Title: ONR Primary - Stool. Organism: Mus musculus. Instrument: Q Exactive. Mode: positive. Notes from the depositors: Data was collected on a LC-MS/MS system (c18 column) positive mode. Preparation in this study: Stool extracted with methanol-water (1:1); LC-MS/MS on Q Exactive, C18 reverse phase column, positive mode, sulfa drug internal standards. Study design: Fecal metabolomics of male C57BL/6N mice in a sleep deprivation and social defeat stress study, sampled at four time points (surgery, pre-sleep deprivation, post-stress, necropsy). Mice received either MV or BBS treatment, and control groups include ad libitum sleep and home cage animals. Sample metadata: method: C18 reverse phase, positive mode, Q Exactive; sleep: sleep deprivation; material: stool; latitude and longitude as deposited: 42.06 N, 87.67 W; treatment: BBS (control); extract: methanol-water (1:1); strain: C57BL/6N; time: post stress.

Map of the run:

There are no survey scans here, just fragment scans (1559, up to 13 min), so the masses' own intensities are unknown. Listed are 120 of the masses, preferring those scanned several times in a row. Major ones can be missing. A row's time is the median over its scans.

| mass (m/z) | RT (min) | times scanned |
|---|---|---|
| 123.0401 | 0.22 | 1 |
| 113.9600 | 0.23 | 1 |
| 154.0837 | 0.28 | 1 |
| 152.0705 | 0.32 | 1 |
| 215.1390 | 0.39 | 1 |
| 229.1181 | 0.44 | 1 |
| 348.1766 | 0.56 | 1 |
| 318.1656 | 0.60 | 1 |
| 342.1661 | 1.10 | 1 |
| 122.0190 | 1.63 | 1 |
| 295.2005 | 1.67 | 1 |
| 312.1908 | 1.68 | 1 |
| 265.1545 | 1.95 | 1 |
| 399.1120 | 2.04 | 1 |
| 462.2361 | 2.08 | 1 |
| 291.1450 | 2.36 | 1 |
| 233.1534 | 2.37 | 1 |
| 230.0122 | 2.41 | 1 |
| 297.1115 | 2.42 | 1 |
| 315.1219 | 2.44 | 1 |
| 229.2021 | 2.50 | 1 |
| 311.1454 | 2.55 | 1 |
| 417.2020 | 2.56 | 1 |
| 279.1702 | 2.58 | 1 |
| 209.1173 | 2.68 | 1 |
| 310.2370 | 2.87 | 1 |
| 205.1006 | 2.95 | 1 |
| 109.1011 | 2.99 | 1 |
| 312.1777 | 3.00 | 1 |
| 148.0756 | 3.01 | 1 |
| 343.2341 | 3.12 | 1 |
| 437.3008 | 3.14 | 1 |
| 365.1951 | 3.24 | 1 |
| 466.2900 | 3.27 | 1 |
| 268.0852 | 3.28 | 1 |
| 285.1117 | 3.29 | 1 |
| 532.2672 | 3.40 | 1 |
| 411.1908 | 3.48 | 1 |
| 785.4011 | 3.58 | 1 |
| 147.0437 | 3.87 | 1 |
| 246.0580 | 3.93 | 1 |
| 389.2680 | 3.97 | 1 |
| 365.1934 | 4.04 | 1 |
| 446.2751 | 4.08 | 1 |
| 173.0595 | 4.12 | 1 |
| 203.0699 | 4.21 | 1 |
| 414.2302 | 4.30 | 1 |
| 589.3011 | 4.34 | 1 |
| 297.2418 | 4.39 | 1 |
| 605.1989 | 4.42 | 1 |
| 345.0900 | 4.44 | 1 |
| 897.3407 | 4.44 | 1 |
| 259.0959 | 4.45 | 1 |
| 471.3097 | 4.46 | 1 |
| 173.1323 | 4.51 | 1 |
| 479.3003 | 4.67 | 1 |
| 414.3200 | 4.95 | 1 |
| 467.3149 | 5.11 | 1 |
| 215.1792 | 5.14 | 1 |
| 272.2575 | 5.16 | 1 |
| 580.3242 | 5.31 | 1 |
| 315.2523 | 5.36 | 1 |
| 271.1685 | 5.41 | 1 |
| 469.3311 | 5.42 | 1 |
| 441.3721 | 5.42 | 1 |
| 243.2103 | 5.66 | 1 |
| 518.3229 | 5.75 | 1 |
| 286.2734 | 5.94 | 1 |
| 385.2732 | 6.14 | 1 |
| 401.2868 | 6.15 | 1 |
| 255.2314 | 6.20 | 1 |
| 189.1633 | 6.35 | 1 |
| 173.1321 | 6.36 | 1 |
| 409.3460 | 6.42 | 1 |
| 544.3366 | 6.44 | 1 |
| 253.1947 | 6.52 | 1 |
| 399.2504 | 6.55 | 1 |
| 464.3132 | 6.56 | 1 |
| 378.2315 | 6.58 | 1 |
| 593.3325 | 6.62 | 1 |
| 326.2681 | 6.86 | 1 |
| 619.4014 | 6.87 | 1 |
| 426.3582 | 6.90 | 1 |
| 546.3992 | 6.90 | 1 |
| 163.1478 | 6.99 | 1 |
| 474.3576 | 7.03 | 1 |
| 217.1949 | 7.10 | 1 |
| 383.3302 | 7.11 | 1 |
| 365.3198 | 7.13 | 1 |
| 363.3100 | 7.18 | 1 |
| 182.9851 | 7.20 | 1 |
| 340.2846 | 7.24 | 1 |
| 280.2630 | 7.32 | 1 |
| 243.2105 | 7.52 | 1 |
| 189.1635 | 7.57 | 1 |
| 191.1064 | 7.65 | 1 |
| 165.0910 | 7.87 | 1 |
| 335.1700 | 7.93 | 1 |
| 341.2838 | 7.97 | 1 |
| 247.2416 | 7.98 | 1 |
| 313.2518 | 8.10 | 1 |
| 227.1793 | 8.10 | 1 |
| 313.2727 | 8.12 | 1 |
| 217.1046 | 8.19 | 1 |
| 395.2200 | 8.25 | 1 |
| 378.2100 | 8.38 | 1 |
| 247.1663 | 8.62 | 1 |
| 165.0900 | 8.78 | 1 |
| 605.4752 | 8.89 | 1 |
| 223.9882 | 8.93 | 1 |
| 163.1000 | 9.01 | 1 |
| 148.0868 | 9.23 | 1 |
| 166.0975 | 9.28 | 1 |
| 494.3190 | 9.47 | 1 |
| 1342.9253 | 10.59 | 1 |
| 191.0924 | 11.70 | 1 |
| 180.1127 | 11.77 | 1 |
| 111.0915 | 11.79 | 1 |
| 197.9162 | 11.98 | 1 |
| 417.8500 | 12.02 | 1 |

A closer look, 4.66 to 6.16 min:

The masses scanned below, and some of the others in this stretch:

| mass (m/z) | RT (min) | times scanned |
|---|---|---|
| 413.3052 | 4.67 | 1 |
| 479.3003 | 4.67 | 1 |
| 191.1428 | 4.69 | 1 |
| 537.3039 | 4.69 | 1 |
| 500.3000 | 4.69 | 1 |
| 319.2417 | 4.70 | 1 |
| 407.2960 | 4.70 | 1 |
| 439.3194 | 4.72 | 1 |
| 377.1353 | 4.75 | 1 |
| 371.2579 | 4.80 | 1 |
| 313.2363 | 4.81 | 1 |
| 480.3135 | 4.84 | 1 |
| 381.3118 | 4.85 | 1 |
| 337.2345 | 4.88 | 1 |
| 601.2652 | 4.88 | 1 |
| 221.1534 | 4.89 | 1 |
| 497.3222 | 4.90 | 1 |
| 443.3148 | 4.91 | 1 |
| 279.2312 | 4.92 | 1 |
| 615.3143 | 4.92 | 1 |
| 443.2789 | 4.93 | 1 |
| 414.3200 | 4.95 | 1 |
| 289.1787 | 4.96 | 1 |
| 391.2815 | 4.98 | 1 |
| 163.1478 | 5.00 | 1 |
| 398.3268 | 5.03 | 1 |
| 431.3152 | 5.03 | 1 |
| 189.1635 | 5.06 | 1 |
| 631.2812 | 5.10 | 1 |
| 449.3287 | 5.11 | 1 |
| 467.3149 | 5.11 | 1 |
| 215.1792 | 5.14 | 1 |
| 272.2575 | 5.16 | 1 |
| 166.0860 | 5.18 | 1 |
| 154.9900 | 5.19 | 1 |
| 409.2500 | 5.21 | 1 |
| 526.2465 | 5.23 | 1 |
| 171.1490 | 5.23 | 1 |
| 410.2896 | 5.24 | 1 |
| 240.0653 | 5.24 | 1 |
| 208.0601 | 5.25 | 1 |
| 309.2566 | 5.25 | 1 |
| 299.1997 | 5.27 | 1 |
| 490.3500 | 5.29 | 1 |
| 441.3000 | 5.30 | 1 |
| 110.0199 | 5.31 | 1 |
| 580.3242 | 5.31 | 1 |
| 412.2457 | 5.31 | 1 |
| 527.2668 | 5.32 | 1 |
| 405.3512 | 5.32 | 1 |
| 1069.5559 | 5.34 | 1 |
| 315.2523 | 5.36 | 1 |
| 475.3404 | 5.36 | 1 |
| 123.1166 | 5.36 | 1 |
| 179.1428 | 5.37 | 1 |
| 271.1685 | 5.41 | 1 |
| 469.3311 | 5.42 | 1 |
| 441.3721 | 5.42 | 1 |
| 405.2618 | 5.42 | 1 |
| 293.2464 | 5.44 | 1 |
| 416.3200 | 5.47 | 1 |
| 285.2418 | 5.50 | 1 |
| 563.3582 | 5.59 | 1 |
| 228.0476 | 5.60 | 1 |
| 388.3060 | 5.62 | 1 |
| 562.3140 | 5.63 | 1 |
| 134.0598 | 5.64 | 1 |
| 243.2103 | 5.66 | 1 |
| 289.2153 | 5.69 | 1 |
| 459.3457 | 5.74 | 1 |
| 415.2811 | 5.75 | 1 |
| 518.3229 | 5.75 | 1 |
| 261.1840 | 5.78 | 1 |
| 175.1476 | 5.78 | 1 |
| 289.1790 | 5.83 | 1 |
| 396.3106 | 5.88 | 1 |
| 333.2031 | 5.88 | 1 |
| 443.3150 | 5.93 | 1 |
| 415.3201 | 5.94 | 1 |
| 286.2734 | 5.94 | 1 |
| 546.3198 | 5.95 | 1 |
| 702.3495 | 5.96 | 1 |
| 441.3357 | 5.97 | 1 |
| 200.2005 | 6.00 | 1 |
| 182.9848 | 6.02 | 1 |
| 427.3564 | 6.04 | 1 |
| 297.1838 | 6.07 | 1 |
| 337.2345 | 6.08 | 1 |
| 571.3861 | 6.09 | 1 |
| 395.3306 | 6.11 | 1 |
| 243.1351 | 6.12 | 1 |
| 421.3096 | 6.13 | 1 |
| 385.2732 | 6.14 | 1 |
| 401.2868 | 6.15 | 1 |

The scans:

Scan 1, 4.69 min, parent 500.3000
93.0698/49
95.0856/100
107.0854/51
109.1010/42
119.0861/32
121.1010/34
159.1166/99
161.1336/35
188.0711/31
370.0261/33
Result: Ion formula probably C29H42NO6+.
Fragment ions:
- 93.0698 C7H9+
- 95.0856 C7H11+
- 107.0854 C8H11+
- 109.1010 C8H13+
- 119.0861 C9H11+
- 121.1010 C9H13+
- 159.1166 C12H15+
- 188.0711 C11H10NO2+

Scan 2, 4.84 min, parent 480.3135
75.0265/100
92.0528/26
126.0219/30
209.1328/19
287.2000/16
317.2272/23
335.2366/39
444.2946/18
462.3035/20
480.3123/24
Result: Ion formula C27H46NO4S+; adduct and structure open.
Fragment ions:
- 75.0265 C3H7S+
- 92.0528 C3H10NS+
- 126.0219 C2H8NO3S+
- 209.1328 C16H17+
- 287.2000 C19H27O2+
- 317.2272 C24H29+
- 335.2366 C24H31O+
- 444.2946 C27H42NO2S+ loss of 2 H2O
- 462.3035 C27H44NO3S+ loss of H2O
- 480.3123 C27H46NO4S+ precursor

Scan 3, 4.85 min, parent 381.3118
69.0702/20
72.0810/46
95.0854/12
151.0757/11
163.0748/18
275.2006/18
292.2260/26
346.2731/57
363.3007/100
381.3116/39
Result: C22H41N2O3+; most likely C22H40N2O3 as [M+H]+. No structure assigned.
Fragment ions:
- 69.0702 C5H9+
- 72.0810 C4H10N+
- 95.0854 C7H11+
- 151.0757 C9H11O2+
- 163.0748 C10H11O2+
- 292.2260 C18H30NO2+ loss of C4H11NO
- 346.2731 C22H36NO2+ loss of H2O + NH3
- 363.3007 C22H39N2O2+ loss of H2O
- 381.3116 C22H41N2O3+ precursor

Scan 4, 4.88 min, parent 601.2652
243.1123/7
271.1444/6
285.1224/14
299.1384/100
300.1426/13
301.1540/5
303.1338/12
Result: Ion formula C33H37N4O7+; adduct and structure open.
Fragment ions:
- 243.1123 C14H15N2O2+
- 271.1444 C16H19N2O2+
- 285.1224 C16H17N2O3+
- 299.1384 C17H19N2O3+
- 301.1540 C17H21N2O3+
- 303.1338 C16H19N2O4+

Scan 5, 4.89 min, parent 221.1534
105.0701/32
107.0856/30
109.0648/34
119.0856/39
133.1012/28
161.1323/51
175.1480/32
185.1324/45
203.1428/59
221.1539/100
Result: Ion formula C14H21O2+; adduct and structure open.
Fragment ions:
- 105.0701 C8H9+
- 107.0856 C8H11+
- 109.0648 C7H9O+
- 119.0856 C9H11+
- 133.1012 C10H13+ loss of C4H8O2
- 161.1323 C12H17+ loss of C2H4O2
- 175.1480 C13H19+ loss of CH2O2
- 185.1324 C14H17+ loss of 2 H2O
- 203.1428 C14H19O+ loss of H2O
- 221.1539 C14H21O2+ precursor

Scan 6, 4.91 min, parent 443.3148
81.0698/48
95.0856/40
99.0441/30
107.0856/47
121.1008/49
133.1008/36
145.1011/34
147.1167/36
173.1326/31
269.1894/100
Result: Ion formula C28H43O4+; adduct and structure open.
Fragment ions:
- 81.0698 C6H9+
- 95.0856 C7H11+
- 99.0441 C5H7O2+
- 107.0856 C8H11+
- 121.1008 C9H13+
- 133.1008 C10H13+
- 145.1011 C11H13+
- 147.1167 C11H15+
- 173.1326 C13H17+
- 269.1894 C19H25O+

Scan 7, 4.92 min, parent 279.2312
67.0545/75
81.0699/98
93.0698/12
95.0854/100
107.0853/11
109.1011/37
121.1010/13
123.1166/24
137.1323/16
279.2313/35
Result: Ion formula C18H31O2+; adduct and structure open. Likely class: Fatty Acyls.
Fragment ions:
- 67.0545 C5H7+
- 81.0699 C6H9+
- 93.0698 C7H9+
- 95.0854 C7H11+
- 107.0853 C8H11+
- 109.1011 C8H13+
- 121.1010 C9H13+
- 123.1166 C9H15+
- 137.1323 C10H17+
- 279.2313 C18H31O2+ precursor

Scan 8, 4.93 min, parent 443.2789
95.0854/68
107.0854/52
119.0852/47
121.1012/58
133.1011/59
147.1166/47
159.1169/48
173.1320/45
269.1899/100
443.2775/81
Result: Ion formula C27H39O5+; adduct and structure open.
Fragment ions:
- 95.0854 C7H11+
- 107.0854 C8H11+
- 119.0852 C9H11+
- 121.1012 C9H13+
- 133.1011 C10H13+
- 147.1166 C11H15+
- 159.1169 C12H15+
- 173.1320 C13H17+
- 269.1899 C19H25O+
- 443.2775 C27H39O5+ precursor

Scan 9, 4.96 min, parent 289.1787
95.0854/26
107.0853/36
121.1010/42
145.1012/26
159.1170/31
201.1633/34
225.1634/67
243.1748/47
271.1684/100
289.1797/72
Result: C18H25O3+; most likely C18H24O3 as [M+H]+. No structure assigned.
Fragment ions:
- 95.0854 C7H11+
- 107.0853 C8H11+
- 121.1010 C9H13+
- 145.1012 C11H13+
- 159.1170 C12H15+
- 201.1633 C15H21+ loss of C3H4O3
- 225.1634 C17H21+ loss of CH2O2 + H2O
- 243.1748 C17H23O+ loss of CH2O2
- 271.1684 C18H23O2+ loss of H2O
- 289.1797 C18H25O3+ precursor

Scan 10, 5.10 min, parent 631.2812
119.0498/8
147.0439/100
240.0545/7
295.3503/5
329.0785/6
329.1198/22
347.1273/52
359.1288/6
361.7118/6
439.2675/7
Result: Ranked ion formulas (unconfirmed): C27H43N4O13+ 0.29.

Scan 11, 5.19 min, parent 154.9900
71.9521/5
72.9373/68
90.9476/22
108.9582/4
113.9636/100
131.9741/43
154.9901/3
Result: Reads as inorganic or metal-containing ion.

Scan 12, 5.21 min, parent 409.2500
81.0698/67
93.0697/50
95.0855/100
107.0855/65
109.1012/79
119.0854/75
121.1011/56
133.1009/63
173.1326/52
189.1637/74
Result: Fragments with one fitting formula: 173.1326 C13H17+, 133.1009 C10H13+, 121.1011 C9H13+, 119.0854 C9H11+, 109.1012 C8H13+, 107.0855 C8H11+, 95.0855 C7H11+, 93.0697 C7H9+, 81.0698 C6H9+.

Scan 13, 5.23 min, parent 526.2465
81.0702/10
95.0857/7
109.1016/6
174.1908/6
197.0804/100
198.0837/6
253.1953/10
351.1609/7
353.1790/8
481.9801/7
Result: Ion formula probably C26H40NO8S+.
Fragment ions:
- 81.0702 C6H9+
- 95.0857 C7H11+
- 109.1016 C8H13+
- 197.0804 C10H13O4+
- 253.1953 C19H25+
- 351.1609 C19H27O4S+
- 353.1790 C19H29O4S+

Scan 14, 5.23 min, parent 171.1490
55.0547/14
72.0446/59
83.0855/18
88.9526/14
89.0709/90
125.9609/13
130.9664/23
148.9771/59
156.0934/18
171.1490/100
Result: [M+H]+ of C9H18N2O; best candidate, uncertain: 3-Cyclohexyl-1,1-dimethylurea, CN(C)C(=O)NC1CCCCC1.
Ranked candidates for C9H18N2O [M+H]+:
- 3-Cyclohexyl-1,1-dimethylurea, CN(C)C(=O)NC1CCCCC1 0.59
- not listed 0.41
Fragment ions:
- 55.0547 C4H7+
- 72.0446 C3H6NO+ loss of C6H13N
- 83.0855 C6H11+ loss of C3H8N2O
- 89.0709 C3H9N2O+ loss of C6H10
- 171.1490 C9H19N2O+ precursor

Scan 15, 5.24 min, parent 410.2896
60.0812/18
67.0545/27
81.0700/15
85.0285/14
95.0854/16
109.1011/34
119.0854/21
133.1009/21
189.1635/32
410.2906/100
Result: Ion formula C23H40NO5+; adduct and structure open.
Fragment ions:
- 60.0812 C3H10N+
- 67.0545 C5H7+
- 81.0700 C6H9+
- 85.0285 C4H5O2+
- 95.0854 C7H11+
- 109.1011 C8H13+
- 119.0854 C9H11+
- 133.1009 C10H13+
- 189.1635 C14H21+
- 410.2906 C23H40NO5+ precursor

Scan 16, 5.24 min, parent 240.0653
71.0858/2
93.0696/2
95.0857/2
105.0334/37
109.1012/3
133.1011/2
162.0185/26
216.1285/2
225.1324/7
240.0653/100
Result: C14H10NO3+; most likely C14H9NO3 as [M+H]+. No structure assigned.
Ranked candidates for C14H9NO3 [M+H]+:
- 6-Benzoyl-2(3H)-benzoxazolone, O=C(c1ccccc1)c1ccc2nc(O)oc2c1 0.15
- not listed 0.85
Fragment ions:
- 105.0334 C7H5O+
- 240.0653 C14H10NO3+ precursor

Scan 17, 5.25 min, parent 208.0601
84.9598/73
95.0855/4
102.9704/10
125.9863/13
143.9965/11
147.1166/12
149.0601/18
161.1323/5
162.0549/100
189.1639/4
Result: C10H10NO4+; most likely C10H9NO4 as [M+H]+. No structure assigned.
Fragment ions:
- 149.0601 C9H9O2+ loss of CHNO2
- 162.0549 C9H8NO2+ loss of CH2O2

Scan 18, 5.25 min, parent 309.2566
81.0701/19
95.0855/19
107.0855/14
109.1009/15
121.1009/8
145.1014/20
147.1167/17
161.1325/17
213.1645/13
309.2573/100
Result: Ion formula probably C23H33+.
Fragment ions:
- 81.0701 C6H9+
- 95.0855 C7H11+
- 107.0855 C8H11+
- 109.1009 C8H13+
- 121.1009 C9H13+
- 145.1014 C11H13+
- 147.1167 C11H15+
- 161.1325 C12H17+
- 213.1645 C16H21+ loss of C7H12
- 309.2573 C23H33+ precursor

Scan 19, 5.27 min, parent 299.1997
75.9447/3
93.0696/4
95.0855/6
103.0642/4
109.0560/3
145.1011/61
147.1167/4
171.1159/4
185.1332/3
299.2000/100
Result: Ion formula C20H27O2+; adduct and structure open.
Fragment ions:
- 93.0696 C7H9+
- 95.0855 C7H11+
- 145.1011 C11H13+
- 147.1167 C11H15+
- 171.1159 C13H15+
- 185.1332 C14H17+
- 299.2000 C20H27O2+ precursor

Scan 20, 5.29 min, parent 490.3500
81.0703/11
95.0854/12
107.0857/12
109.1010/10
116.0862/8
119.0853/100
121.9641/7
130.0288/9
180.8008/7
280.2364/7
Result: Ion formula C27H49NNaO5+; adduct and structure open. This ion alone may not settle the call.
Fragment ions:
- 81.0703 C6H9+
- 95.0854 C7H11+
- 107.0857 C8H11+
- 109.1010 C8H13+
- 119.0853 C9H11+

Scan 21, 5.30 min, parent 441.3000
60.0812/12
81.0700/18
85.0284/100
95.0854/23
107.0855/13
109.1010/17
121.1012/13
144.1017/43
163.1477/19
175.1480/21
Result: C28H41O4+; most likely C28H40O4 as [M+H]+. No structure assigned. A better scan would help confirm this.
Fragment ions:
- 81.0700 C6H9+
- 85.0284 C4H5O2+
- 95.0854 C7H11+
- 107.0855 C8H11+
- 109.1010 C8H13+
- 121.1012 C9H13+
- 163.1477 C12H19+
- 175.1480 C13H19+

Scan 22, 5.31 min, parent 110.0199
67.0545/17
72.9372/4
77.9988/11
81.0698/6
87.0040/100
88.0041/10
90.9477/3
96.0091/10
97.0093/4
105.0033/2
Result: Unknown.

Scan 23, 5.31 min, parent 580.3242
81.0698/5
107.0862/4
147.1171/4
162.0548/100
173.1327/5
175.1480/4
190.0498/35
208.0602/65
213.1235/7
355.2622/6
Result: Fragments with one fitting formula: 173.1327 C13H17+, 81.0698 C6H9+.

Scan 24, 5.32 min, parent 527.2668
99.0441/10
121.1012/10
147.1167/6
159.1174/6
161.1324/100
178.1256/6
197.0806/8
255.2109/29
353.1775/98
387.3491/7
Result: Fragments with one fitting formula: 161.1324 C12H17+, 159.1174 C12H15+, 147.1167 C11H15+, 121.1012 C9H13+, 99.0441 C5H7O2+. Ranked ion formulas (unconfirmed): C27H43O8S+ 0.18.

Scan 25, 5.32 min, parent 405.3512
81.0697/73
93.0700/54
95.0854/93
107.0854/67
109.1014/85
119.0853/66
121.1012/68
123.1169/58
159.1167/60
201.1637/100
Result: Ranked ion formulas (unconfirmed): C30H45+ 0.88. Assuming C30H45+: assigned ions: 201.1637 C15H21+, 159.1167 C12H15+, 123.1169 C9H15+, 121.1012 C9H13+, 119.0853 C9H11+, 109.1014 C8H13+, 107.0854 C8H11+, 95.0854 C7H11+, 93.0700 C7H9+, 81.0697 C6H9+.

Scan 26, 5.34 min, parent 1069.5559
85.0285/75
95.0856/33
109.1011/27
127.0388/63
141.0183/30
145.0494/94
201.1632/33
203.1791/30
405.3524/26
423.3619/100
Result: Likely Soyasaponin bg, CC1=C(O)C(=O)CC(OC2CC(C)(C)CC3C4=CCC5C6(C)CCC(OC7OC(C(=O)O)C(O)C(O)C7OC7OC(CO)C(O)C(O)C7OC7OC(C)C(O)C(O)C7O)C(C)(CO)C6CCC5(C)C4(C)CCC23C)O1 or a close isomer (C54H84O21, [M+H]+).
Ranked candidates:
- Soyasaponin bg, CC1=C(O)C(=O)CC(OC2CC(C)(C)CC3C4=CCC5C6(C)CCC(OC7OC(C(=O)O)C(O)C(O)C7OC7OC(CO)C(O)C(O)C7OC7OC(C)C(O)C(O)C7O)C(C)(CO)C6CCC5(C)C4(C)CCC23C)O1 as [M+H]+ 0.21
- Primulic acid, CC1OC(OC2C(OC3CCC4(C)C(CCC5(C)C4CC=C4C6CC(C)(C)CCC6(CO)C(O)CC45C)C3(C)C)OC(C(=O)O)C(OC3OC(COC4OC(CO)C(O)C(O)C4O)C(O)C(O)C3O)C2O)C(O)C(O)C1O as [M+H-2H2O]+ 0.03
- not listed 0.76
Fragment ions:
- 85.0285 C4H5O2+
- 95.0856 C7H11+
- 109.1011 C8H13+
- 127.0388 C6H7O3+
- 141.0183 C6H5O4+
- 145.0494 C6H9O4+
- 201.1632 C15H21+
- 203.1791 C15H23+
- 405.3524 C30H45+
- 423.3619 C30H47O+

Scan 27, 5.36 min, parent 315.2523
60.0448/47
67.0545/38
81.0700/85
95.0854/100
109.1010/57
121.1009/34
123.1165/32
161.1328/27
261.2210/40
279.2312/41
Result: Tentatively the lipid FA 18:1;O2 (C18H34O4, [M+H]+).
Fragment ions:
- 67.0545 C5H7+
- 81.0700 C6H9+
- 95.0854 C7H11+
- 109.1010 C8H13+
- 121.1009 C9H13+
- 123.1165 C9H15+
- 161.1328 C12H17+
- 261.2210 C18H29O+ loss of 3 H2O
- 279.2312 C18H31O2+ loss of 2 H2O

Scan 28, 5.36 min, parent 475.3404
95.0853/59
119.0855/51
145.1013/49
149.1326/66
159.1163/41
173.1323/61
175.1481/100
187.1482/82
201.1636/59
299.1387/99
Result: C29H47O5+; most likely C29H46O5 as [M+H]+. No structure assigned.
Fragment ions:
- 95.0853 C7H11+
- 119.0855 C9H11+
- 145.1013 C11H13+
- 149.1326 C11H17+
- 159.1163 C12H15+
- 173.1323 C13H17+
- 175.1481 C13H19+
- 187.1482 C14H19+
- 201.1636 C15H21+

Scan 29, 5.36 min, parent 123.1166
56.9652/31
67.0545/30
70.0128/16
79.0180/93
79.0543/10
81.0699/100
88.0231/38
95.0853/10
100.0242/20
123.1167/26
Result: Ion formula C9H15+; adduct and structure open. Some main peaks are unassigned, so the spectrum may be mixed.

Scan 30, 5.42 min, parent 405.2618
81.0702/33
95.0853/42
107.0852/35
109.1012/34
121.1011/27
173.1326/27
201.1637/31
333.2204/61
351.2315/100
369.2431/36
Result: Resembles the [M+H]+ spectrum of Muricholic acid (CC(CCC(=O)O)C1CCC2C3C(O)C(O)C4CC(O)CCC4(C)C3CCC12C, m/z 409.2949); the precursor differs by -H4. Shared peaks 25, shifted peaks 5. That gives C24H36O5 ([M+H]+). Treat the relationship as a lead only.
Fragment ions:
- 81.0702 C6H9+
- 95.0853 C7H11+
- 107.0852 C8H11+
- 109.1012 C8H13+
- 121.1011 C9H13+
- 173.1326 C13H17+
- 201.1637 C15H21+
- 333.2204 C24H29O+
- 351.2315 C24H31O2+ loss of 3 H2O
- 369.2431 C24H33O3+ loss of 2 H2O

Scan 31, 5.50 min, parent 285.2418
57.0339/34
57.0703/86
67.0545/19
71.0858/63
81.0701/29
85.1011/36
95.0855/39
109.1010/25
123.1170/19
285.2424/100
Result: Ion formula C17H33O3+; adduct and structure open. Likely class: Glycerolipids.
Fragment ions:
- 57.0339 C3H5O+
- 57.0703 C4H9+
- 67.0545 C5H7+
- 71.0858 C5H11+
- 81.0701 C6H9+
- 85.1011 C6H13+
- 95.0855 C7H11+
- 109.1010 C8H13+
- 123.1170 C9H15+
- 285.2424 C17H33O3+ precursor

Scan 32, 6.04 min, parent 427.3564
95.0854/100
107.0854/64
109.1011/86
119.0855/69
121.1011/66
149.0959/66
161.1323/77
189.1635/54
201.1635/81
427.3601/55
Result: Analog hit: 17(21)-Hopen-6-one | CC(C)C1=C2CCC3(C)C(CCC4C5(C)CCCC(C)(C)C5C(=O)CC43C)C2(C)CC1 | [M+H]+ | delta +1.9793 | +O -CH2. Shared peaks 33, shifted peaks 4. So [M+H]+ of C29H46O2. Treat the relationship as a lead only.
Fragment ions:
- 95.0854 C7H11+
- 107.0854 C8H11+
- 109.1011 C8H13+
- 119.0855 C9H11+
- 121.1011 C9H13+
- 149.0959 C10H13O+
- 161.1323 C12H17+
- 189.1635 C14H21+
- 201.1635 C15H21+
- 427.3601 C29H47O2+ precursor

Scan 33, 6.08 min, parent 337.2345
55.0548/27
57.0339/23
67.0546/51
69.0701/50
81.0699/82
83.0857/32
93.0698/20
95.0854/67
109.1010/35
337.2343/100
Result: Ion formula probably C18H34NaO4+.
Fragment ions:
- 55.0548 C4H7+
- 57.0339 C3H5O+
- 67.0546 C5H7+
- 69.0701 C5H9+
- 81.0699 C6H9+
- 83.0857 C6H11+
- 93.0698 C7H9+
- 95.0854 C7H11+
- 109.1010 C8H13+
- 337.2343 C18H34NaO4+ precursor

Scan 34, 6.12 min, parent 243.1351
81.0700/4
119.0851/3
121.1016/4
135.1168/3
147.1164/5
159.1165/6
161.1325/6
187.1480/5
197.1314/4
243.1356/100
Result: Ion formula C14H20NaO2+; adduct and structure open. This ion alone may not settle the call.
Fragment ions:
- 81.0700 C6H9+
- 119.0851 C9H11+
- 121.1016 C9H13+
- 135.1168 C10H15+
- 147.1164 C11H15+ loss of C3H5NaO2
- 159.1165 C12H15+ loss of C2H5NaO2
- 161.1325 C12H17+ loss of C2H3NaO2
- 243.1356 C14H20NaO2+ precursor

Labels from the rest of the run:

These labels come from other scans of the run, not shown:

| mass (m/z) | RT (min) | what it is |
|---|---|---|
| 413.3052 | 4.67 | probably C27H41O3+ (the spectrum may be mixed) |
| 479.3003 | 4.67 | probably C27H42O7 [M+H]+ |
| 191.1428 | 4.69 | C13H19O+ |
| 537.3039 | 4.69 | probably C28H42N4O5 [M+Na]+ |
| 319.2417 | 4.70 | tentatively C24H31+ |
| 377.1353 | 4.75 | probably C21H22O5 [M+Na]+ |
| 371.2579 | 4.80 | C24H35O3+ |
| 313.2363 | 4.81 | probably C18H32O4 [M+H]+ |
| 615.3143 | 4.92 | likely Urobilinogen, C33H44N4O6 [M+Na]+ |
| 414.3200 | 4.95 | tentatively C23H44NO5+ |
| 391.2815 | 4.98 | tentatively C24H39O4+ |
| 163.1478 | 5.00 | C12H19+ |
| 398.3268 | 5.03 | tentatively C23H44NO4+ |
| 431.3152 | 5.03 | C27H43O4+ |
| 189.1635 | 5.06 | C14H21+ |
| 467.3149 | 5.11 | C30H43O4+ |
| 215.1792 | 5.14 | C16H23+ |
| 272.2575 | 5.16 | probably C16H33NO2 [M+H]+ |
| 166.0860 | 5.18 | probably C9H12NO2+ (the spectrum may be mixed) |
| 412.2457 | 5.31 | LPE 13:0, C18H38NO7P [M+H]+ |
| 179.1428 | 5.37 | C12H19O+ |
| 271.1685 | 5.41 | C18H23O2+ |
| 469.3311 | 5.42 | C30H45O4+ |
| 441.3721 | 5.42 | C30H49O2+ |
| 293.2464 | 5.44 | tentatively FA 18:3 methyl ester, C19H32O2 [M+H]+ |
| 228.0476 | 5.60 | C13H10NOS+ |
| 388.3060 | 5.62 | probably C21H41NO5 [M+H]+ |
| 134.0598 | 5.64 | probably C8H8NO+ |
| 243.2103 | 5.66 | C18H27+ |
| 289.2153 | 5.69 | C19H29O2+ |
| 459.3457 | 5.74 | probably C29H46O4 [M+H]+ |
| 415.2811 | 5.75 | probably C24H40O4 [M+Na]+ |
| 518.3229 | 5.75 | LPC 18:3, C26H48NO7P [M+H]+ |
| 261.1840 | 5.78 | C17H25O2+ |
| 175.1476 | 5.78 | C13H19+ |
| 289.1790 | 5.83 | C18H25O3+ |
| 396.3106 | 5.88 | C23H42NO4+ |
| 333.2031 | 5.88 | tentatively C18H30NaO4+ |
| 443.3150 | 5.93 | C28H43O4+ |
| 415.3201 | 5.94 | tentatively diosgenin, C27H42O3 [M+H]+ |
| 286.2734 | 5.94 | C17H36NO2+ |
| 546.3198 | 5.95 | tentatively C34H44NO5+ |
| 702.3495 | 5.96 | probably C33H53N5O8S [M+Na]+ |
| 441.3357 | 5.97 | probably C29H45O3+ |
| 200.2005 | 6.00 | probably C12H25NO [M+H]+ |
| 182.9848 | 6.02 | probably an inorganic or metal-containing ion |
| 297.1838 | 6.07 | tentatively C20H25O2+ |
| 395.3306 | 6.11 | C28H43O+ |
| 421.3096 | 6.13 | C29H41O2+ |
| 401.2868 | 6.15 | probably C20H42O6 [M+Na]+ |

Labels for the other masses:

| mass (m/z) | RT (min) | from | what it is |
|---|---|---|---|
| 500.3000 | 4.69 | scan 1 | tentatively C29H42NO6+ |
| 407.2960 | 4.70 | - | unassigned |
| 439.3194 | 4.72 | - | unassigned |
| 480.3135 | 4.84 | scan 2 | C27H46NO4S+ |
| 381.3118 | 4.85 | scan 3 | probably C22H40N2O3 [M+H]+ |
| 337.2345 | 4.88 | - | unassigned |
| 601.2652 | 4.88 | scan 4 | C33H37N4O7+ |
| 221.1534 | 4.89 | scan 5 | C14H21O2+ |
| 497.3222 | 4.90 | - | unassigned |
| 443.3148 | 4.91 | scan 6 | C28H43O4+ |
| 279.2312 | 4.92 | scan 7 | C18H31O2+ |
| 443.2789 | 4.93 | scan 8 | C27H39O5+ |
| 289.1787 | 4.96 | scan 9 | probably C18H24O3 [M+H]+ |
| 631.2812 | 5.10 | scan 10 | unassigned |
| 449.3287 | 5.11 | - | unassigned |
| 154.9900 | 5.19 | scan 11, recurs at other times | probably an inorganic or metal-containing ion (perhaps background, or a peak's tail) |
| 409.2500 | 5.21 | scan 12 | unassigned |
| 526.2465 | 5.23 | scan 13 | tentatively C26H40NO8S+ |
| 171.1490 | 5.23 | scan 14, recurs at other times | tentatively 3-Cyclohexyl-1,1-dimethylurea, C9H18N2O [M+H]+ (perhaps background, or a peak's tail) |
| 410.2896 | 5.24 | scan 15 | C23H40NO5+ |
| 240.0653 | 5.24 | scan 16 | probably C14H9NO3 [M+H]+ |
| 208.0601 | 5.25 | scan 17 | probably C10H9NO4 [M+H]+ |
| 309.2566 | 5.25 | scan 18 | tentatively C23H33+ |
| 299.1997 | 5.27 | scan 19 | C20H27O2+ |
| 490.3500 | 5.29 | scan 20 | probably C27H49NNaO5+ |
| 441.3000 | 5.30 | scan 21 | probably C28H40O4 [M+H]+ |
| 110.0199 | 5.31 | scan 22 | unassigned |
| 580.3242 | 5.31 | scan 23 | unassigned |
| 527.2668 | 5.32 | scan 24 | unassigned |
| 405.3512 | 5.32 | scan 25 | unassigned |
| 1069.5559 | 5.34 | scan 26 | likely Soyasaponin bg or an isomer, C54H84O21 [M+H]+ |
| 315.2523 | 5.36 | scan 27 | tentatively FA 18:1;O2, C18H34O4 [M+H]+ |
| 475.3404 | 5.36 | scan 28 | probably C29H46O5 [M+H]+ |
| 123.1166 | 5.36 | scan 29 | probably C9H15+ (the spectrum may be mixed) |
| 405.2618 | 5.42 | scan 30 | probably C24H36O5 [M+H]+ |
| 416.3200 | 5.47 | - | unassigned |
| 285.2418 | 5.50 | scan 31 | C17H33O3+ |
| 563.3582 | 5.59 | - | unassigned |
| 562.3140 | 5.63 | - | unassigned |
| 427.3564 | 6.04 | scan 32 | probably C29H46O2 [M+H]+ |
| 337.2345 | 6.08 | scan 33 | tentatively C18H34NaO4+ |
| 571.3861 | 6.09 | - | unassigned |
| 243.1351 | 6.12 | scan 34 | probably C14H20NaO2+ |
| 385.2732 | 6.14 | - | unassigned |